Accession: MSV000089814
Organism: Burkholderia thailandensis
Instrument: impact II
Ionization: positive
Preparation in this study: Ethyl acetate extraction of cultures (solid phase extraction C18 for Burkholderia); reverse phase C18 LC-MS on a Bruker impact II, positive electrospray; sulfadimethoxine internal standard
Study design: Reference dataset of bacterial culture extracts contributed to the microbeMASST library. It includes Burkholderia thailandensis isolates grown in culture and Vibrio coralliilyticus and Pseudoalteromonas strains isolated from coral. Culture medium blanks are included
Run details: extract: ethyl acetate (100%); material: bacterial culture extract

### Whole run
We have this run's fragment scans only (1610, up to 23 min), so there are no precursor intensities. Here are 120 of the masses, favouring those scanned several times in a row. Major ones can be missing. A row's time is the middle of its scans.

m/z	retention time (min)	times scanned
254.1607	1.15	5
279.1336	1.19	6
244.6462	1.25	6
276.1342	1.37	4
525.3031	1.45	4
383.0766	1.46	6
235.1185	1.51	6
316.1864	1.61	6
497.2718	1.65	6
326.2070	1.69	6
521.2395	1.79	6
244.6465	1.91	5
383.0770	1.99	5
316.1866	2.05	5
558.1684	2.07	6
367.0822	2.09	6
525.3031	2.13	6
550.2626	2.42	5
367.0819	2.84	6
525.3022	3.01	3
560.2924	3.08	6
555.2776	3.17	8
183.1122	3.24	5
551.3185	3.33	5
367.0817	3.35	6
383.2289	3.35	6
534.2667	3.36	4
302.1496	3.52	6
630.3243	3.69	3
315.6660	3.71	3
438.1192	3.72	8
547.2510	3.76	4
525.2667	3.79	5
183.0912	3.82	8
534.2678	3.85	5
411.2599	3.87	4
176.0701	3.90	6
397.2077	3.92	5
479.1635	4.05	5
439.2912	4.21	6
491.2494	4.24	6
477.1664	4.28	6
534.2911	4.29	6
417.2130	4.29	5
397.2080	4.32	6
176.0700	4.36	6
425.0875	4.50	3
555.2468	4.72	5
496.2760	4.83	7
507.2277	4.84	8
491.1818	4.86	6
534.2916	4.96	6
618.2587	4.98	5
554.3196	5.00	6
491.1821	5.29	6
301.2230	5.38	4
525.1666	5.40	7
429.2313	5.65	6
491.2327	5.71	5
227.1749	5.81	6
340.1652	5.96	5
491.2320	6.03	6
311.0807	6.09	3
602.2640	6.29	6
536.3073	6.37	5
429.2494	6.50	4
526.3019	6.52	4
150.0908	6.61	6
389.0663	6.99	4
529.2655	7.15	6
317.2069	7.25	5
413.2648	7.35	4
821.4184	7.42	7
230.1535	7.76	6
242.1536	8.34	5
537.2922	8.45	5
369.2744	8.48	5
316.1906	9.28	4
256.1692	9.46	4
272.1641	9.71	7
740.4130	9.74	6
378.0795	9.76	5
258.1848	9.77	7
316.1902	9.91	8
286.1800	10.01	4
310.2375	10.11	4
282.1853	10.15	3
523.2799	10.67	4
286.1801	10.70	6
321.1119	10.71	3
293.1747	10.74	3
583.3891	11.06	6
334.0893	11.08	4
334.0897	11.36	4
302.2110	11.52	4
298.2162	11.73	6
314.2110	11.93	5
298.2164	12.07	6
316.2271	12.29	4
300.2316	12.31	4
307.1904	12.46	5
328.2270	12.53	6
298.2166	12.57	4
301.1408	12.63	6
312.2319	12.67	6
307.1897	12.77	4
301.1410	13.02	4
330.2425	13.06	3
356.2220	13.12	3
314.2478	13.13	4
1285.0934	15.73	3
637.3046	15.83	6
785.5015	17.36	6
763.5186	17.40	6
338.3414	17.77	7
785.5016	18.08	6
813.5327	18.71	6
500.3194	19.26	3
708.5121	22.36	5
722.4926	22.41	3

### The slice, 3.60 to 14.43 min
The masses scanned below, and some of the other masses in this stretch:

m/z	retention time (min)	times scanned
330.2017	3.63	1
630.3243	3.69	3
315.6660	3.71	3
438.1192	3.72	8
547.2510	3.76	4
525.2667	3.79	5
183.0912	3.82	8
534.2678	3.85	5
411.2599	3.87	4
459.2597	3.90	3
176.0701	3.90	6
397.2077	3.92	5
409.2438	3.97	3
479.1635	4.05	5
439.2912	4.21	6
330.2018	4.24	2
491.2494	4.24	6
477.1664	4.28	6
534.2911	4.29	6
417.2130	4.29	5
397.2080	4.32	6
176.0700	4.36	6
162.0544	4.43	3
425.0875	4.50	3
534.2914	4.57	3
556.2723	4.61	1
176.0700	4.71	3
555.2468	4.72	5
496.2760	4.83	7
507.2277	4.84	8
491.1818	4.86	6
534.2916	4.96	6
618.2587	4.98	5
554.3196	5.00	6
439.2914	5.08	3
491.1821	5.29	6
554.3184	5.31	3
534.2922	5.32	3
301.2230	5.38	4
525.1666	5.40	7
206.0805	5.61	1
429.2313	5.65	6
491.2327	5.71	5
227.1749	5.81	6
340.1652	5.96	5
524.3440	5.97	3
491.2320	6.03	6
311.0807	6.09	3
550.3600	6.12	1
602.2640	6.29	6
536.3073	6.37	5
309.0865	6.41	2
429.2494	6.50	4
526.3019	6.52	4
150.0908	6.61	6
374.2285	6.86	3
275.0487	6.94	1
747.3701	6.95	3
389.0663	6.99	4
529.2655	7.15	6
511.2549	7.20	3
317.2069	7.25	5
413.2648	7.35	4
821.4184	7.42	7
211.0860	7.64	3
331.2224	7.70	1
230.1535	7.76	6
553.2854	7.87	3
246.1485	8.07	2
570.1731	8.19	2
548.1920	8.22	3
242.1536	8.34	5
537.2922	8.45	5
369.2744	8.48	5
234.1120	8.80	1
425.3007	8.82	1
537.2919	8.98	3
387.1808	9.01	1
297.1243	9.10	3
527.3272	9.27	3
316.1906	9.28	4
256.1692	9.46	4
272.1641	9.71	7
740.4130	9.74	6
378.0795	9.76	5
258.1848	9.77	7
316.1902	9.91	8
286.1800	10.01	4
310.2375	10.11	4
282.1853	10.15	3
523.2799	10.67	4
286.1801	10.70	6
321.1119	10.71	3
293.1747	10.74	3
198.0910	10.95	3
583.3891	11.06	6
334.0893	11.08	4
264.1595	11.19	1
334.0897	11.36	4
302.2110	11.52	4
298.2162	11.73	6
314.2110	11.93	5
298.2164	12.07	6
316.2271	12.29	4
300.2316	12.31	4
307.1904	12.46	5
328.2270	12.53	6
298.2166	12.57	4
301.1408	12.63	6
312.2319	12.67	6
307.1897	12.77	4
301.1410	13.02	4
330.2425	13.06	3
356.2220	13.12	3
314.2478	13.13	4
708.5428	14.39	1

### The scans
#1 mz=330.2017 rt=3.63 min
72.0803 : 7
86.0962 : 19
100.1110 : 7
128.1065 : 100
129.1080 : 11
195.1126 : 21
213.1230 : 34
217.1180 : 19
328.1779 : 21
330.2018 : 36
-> Likely formula C15H27N3O5 ([M+H]+, ion C15H28N3O5+). Confidence 0.84. Likely class: Carboxylic acids and derivatives.
Fragment ions: 72.0803 = C4H10N+; 86.0962 = C5H12N+; 100.1110 = C6H14N+; 128.1065 = C7H14NO+; 195.1126 = C10H15N2O2+; 213.1230 = C10H17N2O3+; 217.1180 = C9H17N2O4+; 330.2018 = C15H28N3O5+ precursor

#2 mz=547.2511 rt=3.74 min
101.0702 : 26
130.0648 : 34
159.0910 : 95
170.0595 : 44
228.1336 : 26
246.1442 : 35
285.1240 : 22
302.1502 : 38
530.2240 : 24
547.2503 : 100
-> Likely formula C25H34N6O8 ([M+H]+, ion C25H35N6O8+). Confidence 0.98. Likely class: Polypeptides.
Possible structures for C25H34N6O8 [M+H]+ (probability): CC(C)C(NC(=O)C(CCC(N)=O)NC(=O)C(CC(=O)O)NC(=O)C(N)Cc1c[nH]c2ccccc12)C(=O)O (in silico), p=0.22; something else, p=0.78
Fragment ions: 101.0702 = C4H9N2O+; 130.0648 = C9H8N+; 159.0910 = C10H11N2+; 170.0595 = C11H8NO+; 228.1336 = C10H18N3O3+; 246.1442 = C10H20N3O4+; 285.1240 = C19H15N3+•; 530.2240 = C25H32N5O8+ (NH3 lost); 547.2503 = C25H35N6O8+ precursor

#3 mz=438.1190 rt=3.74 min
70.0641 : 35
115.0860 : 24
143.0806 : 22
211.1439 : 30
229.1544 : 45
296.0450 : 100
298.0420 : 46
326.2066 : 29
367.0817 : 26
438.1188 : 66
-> Likely formula C17H25Cl2N3O6 ([M+H]+, ion C17H26Cl2N3O6+). Confidence 0.99. Likely class: Carboxylic acids and derivatives.
Possible structures for C17H25Cl2N3O6 [M+H]+ (probability): Bactobolin D, CC(N)C(=O)NC(C)C(=O)NC1C2CC(O)CC(O)=C2C(=O)OC1(C)C(Cl)Cl, p=0.48; something else, p=0.52
Fragment ions: 70.0641 = C4H8N+; 115.0860 = C5H11N2O+; 143.0806 = C6H11N2O2+; 211.1439 = C11H19N2O2+; 229.1544 = C11H21N2O3+; 296.0450 = C11H16Cl2NO4+; 367.0817 = C14H21Cl2N2O5+ (C3H5NO lost); 438.1188 = C17H26Cl2N3O6+ precursor

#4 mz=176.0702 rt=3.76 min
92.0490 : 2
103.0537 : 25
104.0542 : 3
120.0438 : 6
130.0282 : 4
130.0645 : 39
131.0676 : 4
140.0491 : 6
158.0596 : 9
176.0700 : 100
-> Likely formula C10H9NO2 ([M+H]+, ion C10H10NO2+). Confidence 1.00. Likely class: Quinolines and derivatives.
Possible structures for C10H9NO2 [M+H]+ (probability): 4-hydroxy-3-methyl-1H-quinolin-2-one, Cc1c(O)c2ccccc2[nH]c1=O, p=0.35; 7-hydroxy-8-methyl-1H-quinolin-2-one, Cc1c(O)ccc2ccc(=O)[nH]c12, p=0.03; something else, p=0.62
Fragment ions: 92.0490 = C6H6N+ (C4H4O2 lost); 103.0537 = C8H7+ (C2H3NO2 lost); 120.0438 = C7H6NO+ (C3H4O lost); 130.0645 = C9H8N+ (CH2O2 lost); 140.0491 = C10H6N+ (2 H2O lost); 158.0596 = C10H8NO+ (H2O lost); 176.0700 = C10H10NO2+ precursor

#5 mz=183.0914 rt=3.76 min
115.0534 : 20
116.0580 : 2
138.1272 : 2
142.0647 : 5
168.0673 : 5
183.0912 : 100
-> C12H10N2, seen as [M+H]+; assigned to Harman, Cc1nccc2c1[nH]c1ccccc12. Confidence 0.92. Likely class: Harmala alkaloids.
Possible structures for C12H10N2 [M+H]+ (probability): Harman, Cc1nccc2c1[nH]c1ccccc12, p=0.92; something else, p=0.08
Fragment ions: 115.0534 = C9H7+ (C3H4N2 lost); 142.0647 = C10H8N+ (C2H3N lost); 168.0673 = C11H8N2+•; 183.0912 = C12H11N2+ precursor

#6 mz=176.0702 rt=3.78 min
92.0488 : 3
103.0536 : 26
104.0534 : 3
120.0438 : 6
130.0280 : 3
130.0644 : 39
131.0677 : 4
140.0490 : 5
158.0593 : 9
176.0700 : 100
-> Likely formula C10H9NO2 ([M+H]+, ion C10H10NO2+). Confidence 1.00. Likely class: Quinolines and derivatives.
Possible structures for C10H9NO2 [M+H]+ (probability): 4-hydroxy-3-methyl-1H-quinolin-2-one, Cc1c(O)c2ccccc2[nH]c1=O, p=0.35; 7-hydroxy-8-methyl-1H-quinolin-2-one, Cc1c(O)ccc2ccc(=O)[nH]c12, p=0.03; something else, p=0.62
Fragment ions: 92.0488 = C6H6N+ (C4H4O2 lost); 103.0536 = C8H7+ (C2H3NO2 lost); 120.0438 = C7H6NO+ (C3H4O lost); 130.0644 = C9H8N+ (CH2O2 lost); 140.0490 = C10H6N+ (2 H2O lost); 158.0593 = C10H8NO+ (H2O lost); 176.0700 = C10H10NO2+ precursor

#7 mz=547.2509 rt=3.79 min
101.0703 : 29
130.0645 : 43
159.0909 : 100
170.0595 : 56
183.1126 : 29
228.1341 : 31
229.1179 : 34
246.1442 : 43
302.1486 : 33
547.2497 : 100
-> Likely formula C25H34N6O8 ([M+H]+, ion C25H35N6O8+). Confidence 1.00. Likely class: Polypeptides.
Possible structures for C25H34N6O8 [M+H]+ (probability): CC(C)C(NC(=O)C(CCC(N)=O)NC(=O)C(CC(=O)O)NC(=O)C(N)Cc1c[nH]c2ccccc12)C(=O)O (in silico), p=0.22; something else, p=0.78
Fragment ions: 101.0703 = C4H9N2O+; 130.0645 = C9H8N+; 159.0909 = C10H11N2+; 170.0595 = C11H8NO+; 183.1126 = C9H15N2O2+; 228.1341 = C10H18N3O3+; 229.1179 = C10H17N2O4+; 246.1442 = C10H20N3O4+; 302.1486 = C16H20N3O3+; 547.2497 = C25H35N6O8+ precursor

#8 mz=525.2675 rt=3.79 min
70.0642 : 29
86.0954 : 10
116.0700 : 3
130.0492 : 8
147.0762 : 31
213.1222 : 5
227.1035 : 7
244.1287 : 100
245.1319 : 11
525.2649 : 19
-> Likely formula C23H36N6O8 ([M+H]+, ion C23H37N6O8+). Confidence 0.92. Likely class: Polypeptides.
Possible structures for C23H36N6O8 [M+H]+ (probability): CC(C)CC(NC(=O)CNC(=O)C1CCC(=O)N1)C(=O)N1CCCC1C(=O)NC(CCC(N)=O)C(=O)O (in silico), p=0.09; CCC(C)C(NC(=O)CNC(=O)C1CCC(=O)N1)C(=O)N1CCCC1C(=O)NC(CCC(N)=O)C(=O)O (in silico), p=0.04; something else, p=0.87
Fragment ions: 70.0642 = C4H8N+; 86.0954 = C5H12N+; 130.0492 = C5H8NO3+; 147.0762 = C5H11N2O3+; 213.1222 = C10H17N2O3+; 227.1035 = C11H11N6+; 244.1287 = C10H18N3O4+; 525.2649 = C23H37N6O8+ precursor

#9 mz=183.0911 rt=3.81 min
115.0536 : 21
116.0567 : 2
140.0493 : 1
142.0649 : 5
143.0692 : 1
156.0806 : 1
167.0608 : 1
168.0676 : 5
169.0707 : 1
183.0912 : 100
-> C12H10N2, seen as [M+H]+; assigned to Harman, Cc1nccc2c1[nH]c1ccccc12. Confidence 0.93. Likely class: Harmala alkaloids.
Possible structures for C12H10N2 [M+H]+ (probability): Harman, Cc1nccc2c1[nH]c1ccccc12, p=0.93; something else, p=0.07
Fragment ions: 115.0536 = C9H7+ (C3H4N2 lost); 142.0649 = C10H8N+ (C2H3N lost); 167.0608 = C11H7N2+ (CH4 lost); 168.0676 = C11H8N2+•; 183.0912 = C12H11N2+ precursor

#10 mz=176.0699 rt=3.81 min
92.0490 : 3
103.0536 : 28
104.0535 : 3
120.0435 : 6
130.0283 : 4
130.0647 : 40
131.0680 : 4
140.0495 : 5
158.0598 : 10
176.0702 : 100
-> Likely formula C10H9NO2 ([M+H]+, ion C10H10NO2+). Confidence 1.00. Likely class: Quinolines and derivatives.
Possible structures for C10H9NO2 [M+H]+ (probability): 4-hydroxy-3-methyl-1H-quinolin-2-one, Cc1c(O)c2ccccc2[nH]c1=O, p=0.35; 7-hydroxy-8-methyl-1H-quinolin-2-one, Cc1c(O)ccc2ccc(=O)[nH]c12, p=0.03; something else, p=0.62
Fragment ions: 92.0490 = C6H6N+ (C4H4O2 lost); 103.0536 = C8H7+ (C2H3NO2 lost); 120.0435 = C7H6NO+ (C3H4O lost); 130.0647 = C9H8N+ (CH2O2 lost); 140.0495 = C10H6N+ (2 H2O lost); 158.0598 = C10H8NO+ (H2O lost); 176.0702 = C10H10NO2+ precursor

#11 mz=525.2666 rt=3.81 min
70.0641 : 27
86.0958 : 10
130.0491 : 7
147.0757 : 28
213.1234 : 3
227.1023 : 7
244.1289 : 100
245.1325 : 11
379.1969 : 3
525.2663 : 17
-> The ion is C23H37N6O8+. Confidence 0.94. Likely class: Polypeptides.
Fragment ions: 70.0641 = C4H8N+; 86.0958 = C5H12N+; 130.0491 = C5H8NO3+; 147.0757 = C5H11N2O3+; 244.1289 = C10H18N3O4+; 525.2663 = C23H37N6O8+ precursor

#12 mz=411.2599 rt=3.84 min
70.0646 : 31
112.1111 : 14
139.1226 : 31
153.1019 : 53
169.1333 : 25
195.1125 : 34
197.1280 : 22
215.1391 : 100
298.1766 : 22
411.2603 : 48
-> Likely formula C20H34N4O5 ([M+H]+, ion C20H35N4O5+). Confidence 0.95.
Fragment ions: 70.0646 = C4H8N+; 112.1111 = C7H14N+; 139.1226 = C8H15N2+; 153.1019 = C8H13N2O+; 169.1333 = C9H17N2O+; 195.1125 = C10H15N2O2+; 197.1280 = C10H17N2O2+; 215.1391 = C10H19N2O3+; 411.2603 = C20H35N4O5+ precursor

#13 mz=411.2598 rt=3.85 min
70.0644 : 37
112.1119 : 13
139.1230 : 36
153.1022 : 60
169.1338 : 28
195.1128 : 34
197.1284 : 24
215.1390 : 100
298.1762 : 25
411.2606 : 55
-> Likely formula C20H34N4O5 ([M+H]+, ion C20H35N4O5+). Confidence 0.95.
Fragment ions: 70.0644 = C4H8N+; 112.1119 = C7H14N+; 139.1230 = C8H15N2+; 153.1022 = C8H13N2O+; 169.1338 = C9H17N2O+; 195.1128 = C10H15N2O2+; 197.1284 = C10H17N2O2+; 215.1390 = C10H19N2O3+; 298.1762 = C14H24N3O4+; 411.2606 = C20H35N4O5+ precursor

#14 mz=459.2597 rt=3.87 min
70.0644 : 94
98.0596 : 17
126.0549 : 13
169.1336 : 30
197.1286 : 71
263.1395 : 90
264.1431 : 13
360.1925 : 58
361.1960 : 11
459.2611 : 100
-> Likely formula C24H34N4O5 ([M+H]+, ion C24H35N4O5+). Confidence 1.00. Likely class: Polypeptides.
Possible structures for C24H34N4O5 [M+H]+ (probability): CC(C)C(N)C(=O)N1CCCC1C(=O)N1CCCC1C(=O)NC(Cc1ccccc1)C(=O)O (in silico), p=0.22; something else, p=0.78
Fragment ions: 70.0644 = C4H8N+; 98.0596 = C5H8NO+; 126.0549 = C6H8NO2+; 169.1336 = C9H17N2O+; 197.1286 = C10H17N2O2+; 459.2611 = C24H35N4O5+ precursor

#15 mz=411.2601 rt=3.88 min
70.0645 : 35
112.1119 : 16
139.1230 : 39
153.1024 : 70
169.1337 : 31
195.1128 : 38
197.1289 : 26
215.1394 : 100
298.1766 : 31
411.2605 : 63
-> Likely formula C20H34N4O5 ([M+H]+, ion C20H35N4O5+). Confidence 0.95.
Fragment ions: 70.0645 = C4H8N+; 112.1119 = C7H14N+; 139.1230 = C8H15N2+; 153.1024 = C8H13N2O+; 169.1337 = C9H17N2O+; 195.1128 = C10H15N2O2+; 215.1394 = C10H19N2O3+; 411.2605 = C20H35N4O5+ precursor

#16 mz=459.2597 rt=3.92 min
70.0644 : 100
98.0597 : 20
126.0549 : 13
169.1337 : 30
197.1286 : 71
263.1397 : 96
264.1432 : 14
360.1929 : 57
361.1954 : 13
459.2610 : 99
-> Likely formula C24H34N4O5 ([M+H]+, ion C24H35N4O5+). Confidence 1.00. Likely class: Polypeptides.
Possible structures for C24H34N4O5 [M+H]+ (probability): CC(C)C(N)C(=O)N1CCCC1C(=O)N1CCCC1C(=O)NC(Cc1ccccc1)C(=O)O (in silico), p=0.22; something else, p=0.78
Fragment ions: 70.0644 = C4H8N+; 98.0597 = C5H8NO+; 126.0549 = C6H8NO2+; 169.1337 = C9H17N2O+; 197.1286 = C10H17N2O2+; 459.2610 = C24H35N4O5+ precursor

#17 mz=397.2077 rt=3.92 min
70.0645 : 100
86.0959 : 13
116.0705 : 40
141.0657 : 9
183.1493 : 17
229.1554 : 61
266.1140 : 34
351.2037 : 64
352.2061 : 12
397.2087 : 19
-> Likely formula C18H28N4O6 ([M+H]+, ion C18H29N4O6+). Confidence 0.91. Likely class: Polypeptides.
Possible structures for C18H28N4O6 [M+H]+ (probability): CCC(C)C(NC(=O)C1CCCN1C(=O)CNC(=O)C1CCC(=O)N1)C(=O)O (in silico), p=0.07; CC(C)CC(NC(=O)C1CCCN1C(=O)CNC(=O)C1CCC(=O)N1)C(=O)O (in silico), p=0.05; something else, p=0.88
Fragment ions: 70.0645 = C4H8N+; 86.0959 = C5H12N+; 116.0705 = C5H10NO2+; 141.0657 = C6H9N2O2+; 183.1493 = C10H19N2O+; 397.2087 = C18H29N4O6+ precursor

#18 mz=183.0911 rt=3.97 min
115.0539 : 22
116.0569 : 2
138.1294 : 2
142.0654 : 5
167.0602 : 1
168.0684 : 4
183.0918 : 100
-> C12H10N2, seen as [M+H]+; assigned to Harman, Cc1nccc2c1[nH]c1ccccc12. Confidence 0.92. Likely class: Harmala alkaloids.
Possible structures for C12H10N2 [M+H]+ (probability): Harman, Cc1nccc2c1[nH]c1ccccc12, p=0.92; something else, p=0.08
Fragment ions: 115.0539 = C9H7+ (C3H4N2 lost); 142.0654 = C10H8N+ (C2H3N lost); 167.0602 = C11H7N2+ (CH4 lost); 168.0684 = C11H8N2+•; 183.0918 = C12H11N2+ precursor

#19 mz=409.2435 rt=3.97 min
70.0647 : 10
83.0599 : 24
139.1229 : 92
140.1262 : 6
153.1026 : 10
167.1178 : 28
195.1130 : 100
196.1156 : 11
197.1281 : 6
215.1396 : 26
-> Likely formula C20H32N4O5 ([M+H]+, ion C20H33N4O5+). Confidence 0.97. Likely class: Carboxylic acids and derivatives.
Possible structures for C20H32N4O5 [M+H]+ (probability): CC(C)C(NC(=O)C1CCCN1C(=O)C1CCCN1C(=O)C1CCCN1)C(=O)O (in silico), p=0.07; CC(C)C(NC(=O)C1CCCN1C(=O)C1CCCN1)C(=O)N1CCCC1C(=O)O (in silico), p=0.05; something else, p=0.88
Fragment ions: 70.0647 = C4H8N+; 83.0599 = C4H7N2+; 139.1229 = C8H15N2+; 153.1026 = C8H13N2O+; 167.1178 = C9H15N2O+; 195.1130 = C10H15N2O2+; 197.1281 = C10H17N2O2+

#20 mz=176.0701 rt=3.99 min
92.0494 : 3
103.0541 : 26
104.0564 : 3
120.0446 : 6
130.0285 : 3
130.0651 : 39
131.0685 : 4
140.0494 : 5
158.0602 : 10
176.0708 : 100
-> Likely formula C10H9NO2 ([M+H]+, ion C10H10NO2+). Confidence 1.00. Likely class: Quinolines and derivatives.
Possible structures for C10H9NO2 [M+H]+ (probability): 4-hydroxy-3-methyl-1H-quinolin-2-one, Cc1c(O)c2ccccc2[nH]c1=O, p=0.35; 7-hydroxy-8-methyl-1H-quinolin-2-one, Cc1c(O)ccc2ccc(=O)[nH]c12, p=0.03; something else, p=0.62
Fragment ions: 92.0494 = C6H6N+ (C4H4O2 lost); 103.0541 = C8H7+ (C2H3NO2 lost); 120.0446 = C7H6NO+ (C3H4O lost); 130.0651 = C9H8N+ (CH2O2 lost); 140.0494 = C10H6N+ (2 H2O lost); 158.0602 = C10H8NO+ (H2O lost); 176.0708 = C10H10NO2+ precursor

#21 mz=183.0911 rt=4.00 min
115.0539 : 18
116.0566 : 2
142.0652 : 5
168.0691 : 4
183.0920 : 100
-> C12H10N2, seen as [M+H]+; assigned to Harman, Cc1nccc2c1[nH]c1ccccc12. Confidence 0.93. Likely class: Harmala alkaloids.
Possible structures for C12H10N2 [M+H]+ (probability): Harman, Cc1nccc2c1[nH]c1ccccc12, p=0.93; something else, p=0.07
Fragment ions: 115.0539 = C9H7+ (C3H4N2 lost); 142.0652 = C10H8N+ (C2H3N lost); 183.0920 = C12H11N2+ precursor

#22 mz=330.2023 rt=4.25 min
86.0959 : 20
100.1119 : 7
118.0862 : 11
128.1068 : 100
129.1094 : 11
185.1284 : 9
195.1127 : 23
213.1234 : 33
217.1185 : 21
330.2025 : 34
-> Likely formula C15H27N3O5 ([M+H]+, ion C15H28N3O5+). Confidence 0.85. Likely class: Carboxylic acids and derivatives.
Fragment ions: 86.0959 = C5H12N+; 100.1119 = C6H14N+; 118.0862 = C5H12NO2+; 128.1068 = C7H14NO+; 185.1284 = C9H17N2O2+; 195.1127 = C10H15N2O2+; 213.1234 = C10H17N2O3+; 217.1185 = C9H17N2O4+; 330.2025 = C15H28N3O5+ precursor

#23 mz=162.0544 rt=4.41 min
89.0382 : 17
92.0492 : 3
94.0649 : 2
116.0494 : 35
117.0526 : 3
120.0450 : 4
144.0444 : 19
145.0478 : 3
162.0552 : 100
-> Likely formula C9H7NO2 ([M+H]+, ion C9H8NO2+). Confidence 1.00. Likely class: Quinolines and derivatives.
Fragment ions: 89.0382 = C7H5+ (C2H3NO2 lost); 92.0492 = C6H6N+ (C3H2O2 lost); 116.0494 = C8H6N+ (CH2O2 lost); 120.0450 = C7H6NO+ (C2H2O lost); 144.0444 = C9H6NO+ (H2O lost); 162.0552 = C9H8NO2+ precursor

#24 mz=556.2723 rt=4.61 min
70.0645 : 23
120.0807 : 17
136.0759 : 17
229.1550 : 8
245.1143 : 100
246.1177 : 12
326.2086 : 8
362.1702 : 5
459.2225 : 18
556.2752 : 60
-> Likely formula C26H39N5O7 ([M+Na]+, ion C26H39N5NaO7+). Another ion of the same compound would help confirm this. Confidence 0.90.
Fragment ions: 70.0645 = C4H8N+; 120.0807 = C8H10N+; 136.0759 = C8H10NO+; 245.1143 = C13H18NaO3+; 326.2086 = C19H29NNaO2+; 459.2225 = C23H31N4O6+ (C3H8NNaO lost); 556.2752 = C26H39N5NaO7+ precursor

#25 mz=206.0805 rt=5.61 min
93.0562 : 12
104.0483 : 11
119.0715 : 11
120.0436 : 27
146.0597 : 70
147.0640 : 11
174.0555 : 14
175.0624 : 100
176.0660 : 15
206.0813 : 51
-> Likely formula C11H11NO3 ([M+H]+, ion C11H12NO3+). Confidence 0.98.
Fragment ions: 93.0562 = C6H7N+•; 104.0483 = C7H6N+; 120.0436 = C7H6NO+ (C4H6O2 lost); 146.0597 = C9H8NO+ (C2H4O2 lost); 175.0624 = C10H9NO2+•; 206.0813 = C11H12NO3+ precursor

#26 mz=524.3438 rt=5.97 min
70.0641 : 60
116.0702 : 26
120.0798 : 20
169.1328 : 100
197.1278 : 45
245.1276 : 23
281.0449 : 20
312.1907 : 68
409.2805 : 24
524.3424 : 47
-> Likely formula C26H45N5O6 ([M+H]+, ion C26H46N5O6+). Confidence 0.96. Likely class: Polypeptides.
Possible structures for C26H45N5O6 [M+H]+ (probability): CC(C)CC(NC(=O)C(N)C(C)C)C(=O)N1CCCC1C(=O)NC(C(=O)N1CCCC1C(=O)O)C(C)C, p=0.58; CCC(C)C(NC(=O)C(N)C(C)C)C(=O)N1CCCC1C(=O)NC(C(=O)N1CCCC1C(=O)O)C(C)C (in silico), p=0.03; something else, p=0.39
Fragment ions: 70.0641 = C4H8N+; 116.0702 = C5H10NO2+; 120.0798 = C8H10N+; 169.1328 = C9H17N2O+; 197.1278 = C10H17N2O2+; 245.1276 = C14H17N2O2+; 312.1907 = C15H26N3O4+; 409.2805 = C21H37N4O4+; 524.3424 = C26H46N5O6+ precursor

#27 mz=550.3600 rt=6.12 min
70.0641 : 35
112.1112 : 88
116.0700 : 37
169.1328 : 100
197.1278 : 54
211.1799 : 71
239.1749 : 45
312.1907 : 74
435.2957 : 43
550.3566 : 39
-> Likely formula C28H47N5O6 ([M+H]+, ion C28H48N5O6+). Confidence 0.96. Likely class: Carboxylic acids and derivatives.
Fragment ions: 70.0641 = C4H8N+; 112.1112 = C7H14N+; 116.0700 = C5H10NO2+; 169.1328 = C9H17N2O+; 197.1278 = C10H17N2O2+; 211.1799 = C12H23N2O+; 239.1749 = C13H23N2O2+; 312.1907 = C15H26N3O4+; 435.2957 = C23H39N4O4+; 550.3566 = C28H48N5O6+ precursor

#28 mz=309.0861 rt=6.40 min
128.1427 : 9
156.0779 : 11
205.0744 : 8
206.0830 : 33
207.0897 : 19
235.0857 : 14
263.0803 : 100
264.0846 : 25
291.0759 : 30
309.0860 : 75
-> Likely formula C17H12N2O4 ([M+H]+, ion C17H13N2O4+). Confidence 0.99. Likely class: Harmala alkaloids.
Possible structures for C17H12N2O4 [M+H]+ (probability): Flazin, O=C(O)c1cc2c([nH]c3ccccc32)c(-c2ccc(CO)o2)n1, p=0.47; Chaetominedione, O=c1[nH]c(=O)c(-c2ccc(CO)o2)c2[nH]c3ccccc3cc1-2, p=0.10; O=C(O)c1cccc2[nH]c(C=Cc3ccc4c(c3)OOC4)nc12, p=0.08; O=C1c2ncccc2-c2[nH]c(=O)c3cc(CO)c(CO)cc3c21, p=0.03; something else, p=0.32
Fragment ions: 206.0830 = C14H10N2+•; 235.0857 = C15H11N2O+ (C2H2O3 lost); 263.0803 = C16H11N2O2+ (CH2O2 lost); 291.0759 = C17H11N2O3+ (H2O lost); 309.0860 = C17H13N2O4+ precursor

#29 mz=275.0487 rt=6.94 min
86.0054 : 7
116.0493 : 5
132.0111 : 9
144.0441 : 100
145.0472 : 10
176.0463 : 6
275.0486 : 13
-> Likely formula C13H10N2O3S ([M+H]+, ion C13H11N2O3S+). Confidence 0.98.
Possible structures for C13H10N2O3S [M+H]+ (probability): Indolokine A4, O=C(C1=NC(C(=O)O)CS1)c1c[nH]c2ccccc12, p=0.49; something else, p=0.51
Fragment ions: 86.0054 = C3H4NS+; 116.0493 = C8H6N+; 132.0111 = C4H6NO2S+; 144.0441 = C9H6NO+; 275.0486 = C13H11N2O3S+ precursor

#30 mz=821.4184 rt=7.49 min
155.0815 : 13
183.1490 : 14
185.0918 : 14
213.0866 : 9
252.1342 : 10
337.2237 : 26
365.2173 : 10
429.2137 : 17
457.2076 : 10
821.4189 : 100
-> Likely formula C41H56N8O10 ([M+H]+, ion C41H57N8O10+). Confidence 0.91. Likely class: Carboxylic acids and derivatives.
Fragment ions: 155.0815 = C7H11N2O2+; 183.1490 = C10H19N2O+; 185.0918 = C8H13N2O3+; 213.0866 = C9H13N2O4+; 252.1342 = C12H18N3O3+; 821.4189 = C41H57N8O10+ precursor

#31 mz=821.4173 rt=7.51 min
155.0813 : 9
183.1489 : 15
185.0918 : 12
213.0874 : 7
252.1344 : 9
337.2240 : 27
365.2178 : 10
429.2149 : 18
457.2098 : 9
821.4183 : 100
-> Likely formula C41H56N8O10 ([M+H]+, ion C41H57N8O10+). Confidence 0.92. Likely class: Carboxylic acids and derivatives.
Fragment ions: 155.0813 = C7H11N2O2+; 183.1489 = C10H19N2O+; 185.0918 = C8H13N2O3+; 252.1344 = C12H18N3O3+; 821.4183 = C41H57N8O10+ precursor

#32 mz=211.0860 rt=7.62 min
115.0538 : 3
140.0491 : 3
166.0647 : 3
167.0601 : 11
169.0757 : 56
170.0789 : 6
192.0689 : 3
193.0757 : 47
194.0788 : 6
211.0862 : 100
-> Tentative: 1-acetyl beta carboline (C13H10N2O, [M+H]+), CC(=O)c1nccc2c1[nH]c1ccccc12, or a close isomer. Class: Alkaloids and derivatives / Harmala alkaloids.
Fragment ions: 166.0647 = C12H8N+ (CH3NO lost); 167.0601 = C11H7N2+ (C2H4O lost); 169.0757 = C11H9N2+ (C2H2O lost); 193.0757 = C13H9N2+ (H2O lost); 211.0862 = C13H11N2O+ precursor

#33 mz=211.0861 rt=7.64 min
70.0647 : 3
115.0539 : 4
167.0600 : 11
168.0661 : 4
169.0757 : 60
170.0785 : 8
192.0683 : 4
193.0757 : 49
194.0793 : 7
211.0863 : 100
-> 1-acetyl beta carboline, C13H10N2O, [M+H]+, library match (level 2). SMILES CC(=O)c1nccc2c1[nH]c1ccccc12. Compound class: Alkaloids and derivatives / Harmala alkaloids.
Fragment ions: 167.0600 = C11H7N2+ (C2H4O lost); 169.0757 = C11H9N2+ (C2H2O lost); 193.0757 = C13H9N2+ (H2O lost); 211.0863 = C13H11N2O+ precursor

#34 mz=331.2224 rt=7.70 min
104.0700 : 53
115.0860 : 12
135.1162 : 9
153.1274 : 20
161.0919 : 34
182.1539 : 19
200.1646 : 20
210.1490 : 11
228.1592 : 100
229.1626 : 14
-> Ion formula probably C16H31N2O5+. Confidence 0.69.
Possible structures for C16H30N2O5 [M+H]+ (probability): CCCCCCCC(O)CC(=O)NCC(=O)NC(CC)C(=O)O (in silico), p=0.12; something else, p=0.88
Fragment ions: 104.0700 = C4H10NO2+; 115.0860 = C5H11N2O+; 135.1162 = C10H15+; 153.1274 = C10H17O+; 161.0919 = C6H13N2O3+; 182.1539 = C11H20NO+; 200.1646 = C11H22NO2+; 210.1490 = C12H20NO2+; 228.1592 = C12H22NO3+

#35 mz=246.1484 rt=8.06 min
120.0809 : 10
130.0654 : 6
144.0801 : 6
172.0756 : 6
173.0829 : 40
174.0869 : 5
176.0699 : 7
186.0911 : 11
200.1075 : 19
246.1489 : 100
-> Likely formula C15H19NO2 ([M+H]+, ion C15H20NO2+). Confidence 0.98. Likely class: Quinolines and derivatives.
Fragment ions: 120.0809 = C8H10N+; 130.0654 = C9H8N+; 144.0801 = C10H10N+; 172.0756 = C11H10NO+ (C4H10O lost); 173.0829 = C11H11NO+•; 176.0699 = C10H10NO2+ (C5H10 lost); 186.0911 = C12H12NO+ (C3H8O lost); 246.1489 = C15H20NO2+ precursor

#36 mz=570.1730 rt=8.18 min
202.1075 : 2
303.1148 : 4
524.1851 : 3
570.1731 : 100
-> Likely formula C23H37N3O6S3 ([M+Na]+, ion C23H37N3NaO6S3+). Confidence 0.91. Likely class: Peptidomimetics. Another ion of the same compound would help confirm this.
Fragment ions: 202.1075 = C9H16NO4+; 524.1851 = C22H35N3NaO6S2+ (CH2S lost); 570.1731 = C23H37N3NaO6S3+ precursor

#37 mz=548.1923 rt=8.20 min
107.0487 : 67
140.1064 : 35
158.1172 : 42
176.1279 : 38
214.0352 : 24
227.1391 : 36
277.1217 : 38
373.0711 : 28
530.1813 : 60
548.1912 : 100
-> Comes out with scan 36, and together they fit one molecule, C23H37N3O6S3, as [M+Na]+ there and [M+H]+ here. That would make the ion C23H38N3O6S3+.
Fragment ions: 107.0487 = C7H7O+; 140.1064 = C8H14NO+; 158.1172 = C8H16NO2+; 176.1279 = C8H18NO3+; 214.0352 = C9H12NOS2+; 227.1391 = C11H19N2O3+; 373.0711 = C15H21N2O3S3+; 530.1813 = C23H36N3O5S3+ (H2O lost); 548.1912 = C23H38N3O6S3+ precursor

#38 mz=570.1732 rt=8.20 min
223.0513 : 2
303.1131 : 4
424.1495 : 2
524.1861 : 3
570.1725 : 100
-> Likely formula C23H37N3O6S3 ([M+Na]+, ion C23H37N3NaO6S3+). Confidence 0.91. Likely class: Peptidomimetics. Another ion of the same compound would help confirm this.
Fragment ions: 524.1861 = C22H35N3NaO6S2+ (CH2S lost); 570.1725 = C23H37N3NaO6S3+ precursor

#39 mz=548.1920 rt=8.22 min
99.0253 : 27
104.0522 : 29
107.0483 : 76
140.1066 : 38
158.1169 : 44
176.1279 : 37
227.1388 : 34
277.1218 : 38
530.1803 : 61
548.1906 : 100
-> Comes out with scan 36, and together they fit one molecule, C23H37N3O6S3, as [M+Na]+ there and [M+H]+ here. The ion is then C23H38N3O6S3+.
Fragment ions: 99.0253 = C5H7S+; 104.0522 = C4H10NS+; 107.0483 = C7H7O+; 140.1066 = C8H14NO+; 158.1169 = C8H16NO2+; 176.1279 = C8H18NO3+; 227.1388 = C11H19N2O3+; 530.1803 = C23H36N3O5S3+ (H2O lost); 548.1906 = C23H38N3O6S3+ precursor

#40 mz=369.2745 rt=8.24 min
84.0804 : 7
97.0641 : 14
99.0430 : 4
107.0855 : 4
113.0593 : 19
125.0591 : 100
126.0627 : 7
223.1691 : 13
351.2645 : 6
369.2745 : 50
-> Likely formula C20H36N2O4 ([M+H]+, ion C20H37N2O4+). Confidence 0.77.
Fragment ions: 84.0804 = C5H10N+; 97.0641 = C6H9O+; 99.0430 = C5H7O2+; 113.0593 = C6H9O2+; 125.0591 = C7H9O2+; 223.1691 = C14H23O2+; 351.2645 = C20H35N2O3+ (H2O lost); 369.2745 = C20H37N2O4+ precursor

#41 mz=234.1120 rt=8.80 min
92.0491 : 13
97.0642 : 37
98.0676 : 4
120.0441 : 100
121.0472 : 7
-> Likely formula C13H15NO3 ([M+H]+, ion C13H16NO3+). Confidence 0.98. Likely class: Benzene and substituted derivatives.
Possible structures for C13H15NO3 [M+H]+ (probability): 2-(hex-2-enoylamino)benzoic acid, CCCC=CC(=O)Nc1ccccc1C(=O)O, p=0.23; something else, p=0.77
Fragment ions: 92.0491 = C6H6N+; 97.0642 = C6H9O+; 120.0441 = C7H6NO+

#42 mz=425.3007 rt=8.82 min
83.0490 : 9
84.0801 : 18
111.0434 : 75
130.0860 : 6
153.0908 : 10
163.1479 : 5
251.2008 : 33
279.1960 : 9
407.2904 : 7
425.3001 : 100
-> Ion formula probably C23H41N2O5+. Confidence 0.66.
Fragment ions: 83.0490 = C5H7O+; 84.0801 = C5H10N+; 111.0434 = C6H7O2+; 130.0860 = C6H12NO2+; 153.0908 = C9H13O2+; 163.1479 = C12H19+; 251.2008 = C16H27O2+; 407.2904 = C23H39N2O4+ (H2O lost); 425.3001 = C23H41N2O5+ precursor

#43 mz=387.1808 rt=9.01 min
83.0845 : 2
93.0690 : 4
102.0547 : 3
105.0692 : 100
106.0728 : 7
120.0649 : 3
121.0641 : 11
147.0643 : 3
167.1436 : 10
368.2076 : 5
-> Likely formula C22H26O6 ([M+H]+, ion C22H27O6+). Confidence 0.91.
Possible structures for C22H26O6 [M+H]+ (probability): Cc1ccc(C2OC3COC(c4ccc(C)cc4)OC3C(C(O)CO)O2)cc1, p=0.51; Cc1ccc(C2OCC(C3OC(c4ccc(C)cc4)OC3C(O)CO)O2)cc1, p=0.05; Cc1ccc(C2OCC(C(O)C(O)C3COC(c4ccc(C)cc4)O3)O2)cc1, p=0.04; something else, p=0.40
Fragment ions: 93.0690 = C7H9+; 105.0692 = C8H9+; 121.0641 = C8H9O+; 167.1436 = C11H19O+

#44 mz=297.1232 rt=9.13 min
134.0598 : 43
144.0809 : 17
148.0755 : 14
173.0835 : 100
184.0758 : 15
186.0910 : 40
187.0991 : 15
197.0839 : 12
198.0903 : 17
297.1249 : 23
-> Level 4: C17H16N2O3 | [M+H]+.
Fragment ions: 134.0598 = C8H8NO+; 144.0809 = C10H10N+; 148.0755 = C9H10NO+; 173.0835 = C11H11NO+•; 184.0758 = C12H10NO+; 186.0910 = C12H12NO+; 187.0991 = C12H13NO+•; 197.0839 = C13H11NO+•; 198.0903 = C13H12NO+ (C4H5NO2 lost); 297.1249 = C17H17N2O3+ precursor

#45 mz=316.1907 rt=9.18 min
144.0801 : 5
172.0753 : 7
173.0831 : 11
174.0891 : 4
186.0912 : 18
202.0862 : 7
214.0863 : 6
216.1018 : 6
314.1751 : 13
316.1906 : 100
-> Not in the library, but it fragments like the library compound (CCCCCCCCCc1c(C)c(O)c2ccccc2[n+]1[O-]) offset by +13.9793 = +O -H2. 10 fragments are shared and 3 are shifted. Formula C19H25NO3, [M+H]+. Treat the relationship as a lead only.
Fragment ions: 144.0801 = C10H10N+; 172.0753 = C11H10NO+; 173.0831 = C11H11NO+•; 186.0912 = C12H12NO+; 202.0862 = C12H12NO2+; 214.0863 = C13H12NO2+; 316.1906 = C19H26NO3+ precursor

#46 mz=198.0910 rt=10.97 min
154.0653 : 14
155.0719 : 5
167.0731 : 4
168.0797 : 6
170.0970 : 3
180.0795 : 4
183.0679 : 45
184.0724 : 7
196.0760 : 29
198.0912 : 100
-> The ion is C13H12NO+. Confidence 1.00.
Fragment ions: 154.0653 = C11H8N+ (C2H4O lost); 155.0719 = C11H9N+•; 168.0797 = C12H10N+ (CH2O lost); 180.0795 = C13H10N+ (H2O lost); 183.0679 = C12H9NO+•; 198.0912 = C13H12NO+ precursor

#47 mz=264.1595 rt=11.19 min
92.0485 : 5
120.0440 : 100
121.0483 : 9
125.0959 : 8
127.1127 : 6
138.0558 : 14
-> Likely formula C15H21NO3 ([M+H]+, ion C15H22NO3+). Confidence 0.98. Likely class: Benzene and substituted derivatives.
Possible structures for C15H21NO3 [M+H]+ (probability): N-octanoylanthranilic acid, CCCCCCCC(=O)Nc1ccccc1C(=O)O, p=0.35; octanoyl 2-aminobenzoate, CCCCCCCC(=O)OC(=O)c1ccccc1N, p=0.07; something else, p=0.58
Fragment ions: 92.0485 = C6H6N+; 120.0440 = C7H6NO+; 125.0959 = C8H13O+

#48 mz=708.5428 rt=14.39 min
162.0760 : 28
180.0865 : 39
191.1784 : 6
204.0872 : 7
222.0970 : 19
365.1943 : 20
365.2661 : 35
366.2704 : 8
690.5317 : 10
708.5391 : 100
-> [M+H]+ of C41H73NO8. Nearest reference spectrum Bacteriohopanetetrol carbapseudopentose ether, CC(CCC(O)C(O)C(O)COC1C(N)C(O)C(O)C1(O)CO)C1CCC2(C)C1CCC1(C)C2CCC2C3(C)CCCC(C)(C)C3CCC21C; the fit is partial, so an isomer is as likely. Class: Prenol lipids.
Fragment ions: 162.0760 = C6H12NO4+; 180.0865 = C6H14NO5+; 191.1784 = C14H23+; 222.0970 = C8H16NO6+; 708.5391 = C41H74NO8+ precursor

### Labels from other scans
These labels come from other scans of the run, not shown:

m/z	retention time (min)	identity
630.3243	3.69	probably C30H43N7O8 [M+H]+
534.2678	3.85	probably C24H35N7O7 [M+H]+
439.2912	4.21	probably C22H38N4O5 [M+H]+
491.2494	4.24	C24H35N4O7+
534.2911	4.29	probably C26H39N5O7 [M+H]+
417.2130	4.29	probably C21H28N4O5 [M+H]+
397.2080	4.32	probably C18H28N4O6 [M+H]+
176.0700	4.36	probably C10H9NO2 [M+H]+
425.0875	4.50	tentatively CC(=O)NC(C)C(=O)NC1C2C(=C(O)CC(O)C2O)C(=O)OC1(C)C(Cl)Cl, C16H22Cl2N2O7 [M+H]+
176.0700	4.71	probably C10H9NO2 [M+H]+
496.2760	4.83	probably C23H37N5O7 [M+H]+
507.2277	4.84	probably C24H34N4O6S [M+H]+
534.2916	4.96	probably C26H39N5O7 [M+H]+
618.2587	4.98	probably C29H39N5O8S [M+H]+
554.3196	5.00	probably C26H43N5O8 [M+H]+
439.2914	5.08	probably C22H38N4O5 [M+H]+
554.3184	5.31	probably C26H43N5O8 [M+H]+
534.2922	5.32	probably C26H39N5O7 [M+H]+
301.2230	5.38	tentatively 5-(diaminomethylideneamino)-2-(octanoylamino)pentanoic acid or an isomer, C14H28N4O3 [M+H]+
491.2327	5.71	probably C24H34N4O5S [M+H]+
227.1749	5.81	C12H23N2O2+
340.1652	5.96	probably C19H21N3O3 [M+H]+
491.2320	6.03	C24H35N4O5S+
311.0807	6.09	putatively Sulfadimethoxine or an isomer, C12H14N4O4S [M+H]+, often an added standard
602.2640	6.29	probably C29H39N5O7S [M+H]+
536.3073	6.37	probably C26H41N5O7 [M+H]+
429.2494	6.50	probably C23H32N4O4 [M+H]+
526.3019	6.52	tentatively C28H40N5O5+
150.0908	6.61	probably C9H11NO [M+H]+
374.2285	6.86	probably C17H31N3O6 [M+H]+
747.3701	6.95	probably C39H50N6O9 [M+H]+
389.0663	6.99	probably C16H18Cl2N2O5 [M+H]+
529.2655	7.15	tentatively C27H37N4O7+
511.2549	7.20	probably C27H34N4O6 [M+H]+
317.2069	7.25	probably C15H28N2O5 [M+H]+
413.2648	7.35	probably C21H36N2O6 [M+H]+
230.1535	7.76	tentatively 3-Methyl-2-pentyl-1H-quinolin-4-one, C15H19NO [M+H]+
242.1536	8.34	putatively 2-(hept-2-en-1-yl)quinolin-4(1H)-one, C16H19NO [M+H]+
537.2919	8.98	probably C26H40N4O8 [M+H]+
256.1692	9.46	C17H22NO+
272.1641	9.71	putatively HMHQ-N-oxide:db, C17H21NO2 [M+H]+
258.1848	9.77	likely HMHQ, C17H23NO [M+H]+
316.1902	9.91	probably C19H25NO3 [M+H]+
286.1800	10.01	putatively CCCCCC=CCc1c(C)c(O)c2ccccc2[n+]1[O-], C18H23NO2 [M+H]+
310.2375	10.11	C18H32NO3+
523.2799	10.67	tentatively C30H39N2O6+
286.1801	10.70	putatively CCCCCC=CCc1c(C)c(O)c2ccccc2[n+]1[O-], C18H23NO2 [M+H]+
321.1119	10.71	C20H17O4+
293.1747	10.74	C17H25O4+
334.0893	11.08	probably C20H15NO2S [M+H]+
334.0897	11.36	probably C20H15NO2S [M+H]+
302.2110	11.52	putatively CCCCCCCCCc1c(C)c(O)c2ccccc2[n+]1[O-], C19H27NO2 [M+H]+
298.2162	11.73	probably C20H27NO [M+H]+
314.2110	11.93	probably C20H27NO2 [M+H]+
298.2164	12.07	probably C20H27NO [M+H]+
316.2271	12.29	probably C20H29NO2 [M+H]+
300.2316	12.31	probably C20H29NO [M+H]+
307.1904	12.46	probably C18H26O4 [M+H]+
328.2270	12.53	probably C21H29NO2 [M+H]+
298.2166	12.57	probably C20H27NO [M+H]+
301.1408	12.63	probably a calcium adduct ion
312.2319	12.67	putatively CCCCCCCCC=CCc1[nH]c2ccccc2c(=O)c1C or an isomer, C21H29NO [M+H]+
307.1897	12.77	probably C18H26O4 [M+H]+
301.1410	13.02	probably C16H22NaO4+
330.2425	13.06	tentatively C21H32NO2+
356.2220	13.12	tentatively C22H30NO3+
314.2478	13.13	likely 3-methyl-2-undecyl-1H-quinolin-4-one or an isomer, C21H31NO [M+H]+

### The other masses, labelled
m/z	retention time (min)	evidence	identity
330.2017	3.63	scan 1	probably C15H27N3O5 [M+H]+
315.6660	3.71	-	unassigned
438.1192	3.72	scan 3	probably C17H25Cl2N3O6 [M+H]+
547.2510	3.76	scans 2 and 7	probably C25H34N6O8 [M+H]+
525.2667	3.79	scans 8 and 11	probably C23H36N6O8 [M+H]+
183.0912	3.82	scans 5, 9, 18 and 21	Harman, C12H10N2 [M+H]+
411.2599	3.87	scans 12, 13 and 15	probably C20H34N4O5 [M+H]+
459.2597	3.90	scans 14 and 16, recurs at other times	probably C24H34N4O5 [M+H]+ (perhaps background, or a peak's tail)
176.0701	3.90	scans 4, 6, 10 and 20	probably C10H9NO2 [M+H]+
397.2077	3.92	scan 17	probably C18H28N4O6 [M+H]+
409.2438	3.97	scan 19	probably C20H32N4O5 [M+H]+
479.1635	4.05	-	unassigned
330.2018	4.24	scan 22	probably C15H27N3O5 [M+H]+
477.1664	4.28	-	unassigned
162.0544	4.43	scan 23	probably C9H7NO2 [M+H]+
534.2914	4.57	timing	probably [M+H]+ of the molecule that gives 556.2723 (C26H39N5O7)
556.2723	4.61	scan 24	probably C26H39N5O7 [M+Na]+
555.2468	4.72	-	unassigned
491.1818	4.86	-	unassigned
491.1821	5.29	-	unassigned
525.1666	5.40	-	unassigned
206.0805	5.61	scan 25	probably C11H11NO3 [M+H]+
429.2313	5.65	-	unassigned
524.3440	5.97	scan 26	probably C26H45N5O6 [M+H]+
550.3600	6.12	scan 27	probably C28H47N5O6 [M+H]+
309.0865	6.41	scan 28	probably C17H12N2O4 [M+H]+
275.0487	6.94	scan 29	probably C13H10N2O3S [M+H]+
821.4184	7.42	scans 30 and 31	probably C41H56N8O10 [M+H]+
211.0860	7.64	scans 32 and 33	putatively 1-acetyl beta carboline, C13H10N2O [M+H]+
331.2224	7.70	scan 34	tentatively C16H31N2O5+
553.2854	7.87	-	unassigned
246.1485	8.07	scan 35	probably C15H19NO2 [M+H]+
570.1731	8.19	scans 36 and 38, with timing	probably [M+Na]+ of the molecule that gives 548.1920 (C23H37N3O6S3)
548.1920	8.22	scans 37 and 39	probably C23H37N3O6S3 [M+H]+
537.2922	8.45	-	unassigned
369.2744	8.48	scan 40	probably C20H36N2O4 [M+H]+
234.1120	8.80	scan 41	probably C13H15NO3 [M+H]+
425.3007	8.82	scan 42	tentatively C23H41N2O5+
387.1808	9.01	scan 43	probably C22H26O6 [M+H]+
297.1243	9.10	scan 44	probably C17H16N2O3 [M+H]+
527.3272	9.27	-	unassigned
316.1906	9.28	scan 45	probably C19H25NO3 [M+H]+
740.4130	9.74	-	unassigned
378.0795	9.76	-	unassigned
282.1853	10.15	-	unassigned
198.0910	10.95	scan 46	C13H12NO+
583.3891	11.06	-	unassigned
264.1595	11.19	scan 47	probably C15H21NO3 [M+H]+
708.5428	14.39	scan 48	tentatively Bacteriohopanetetrol carbapseudopentose ether or an isomer, C41H73NO8 [M+H]+

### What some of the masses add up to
- At 4.61 min, 2 masses probably come from one molecule, C26H39N5O7: 556.2723 [M+Na]+ and 534.2914 [M+H]+.
- At 8.22 min, 2 masses probably come from one molecule, C23H37N3O6S3: 548.1920 [M+H]+ and 570.1731 [M+Na]+.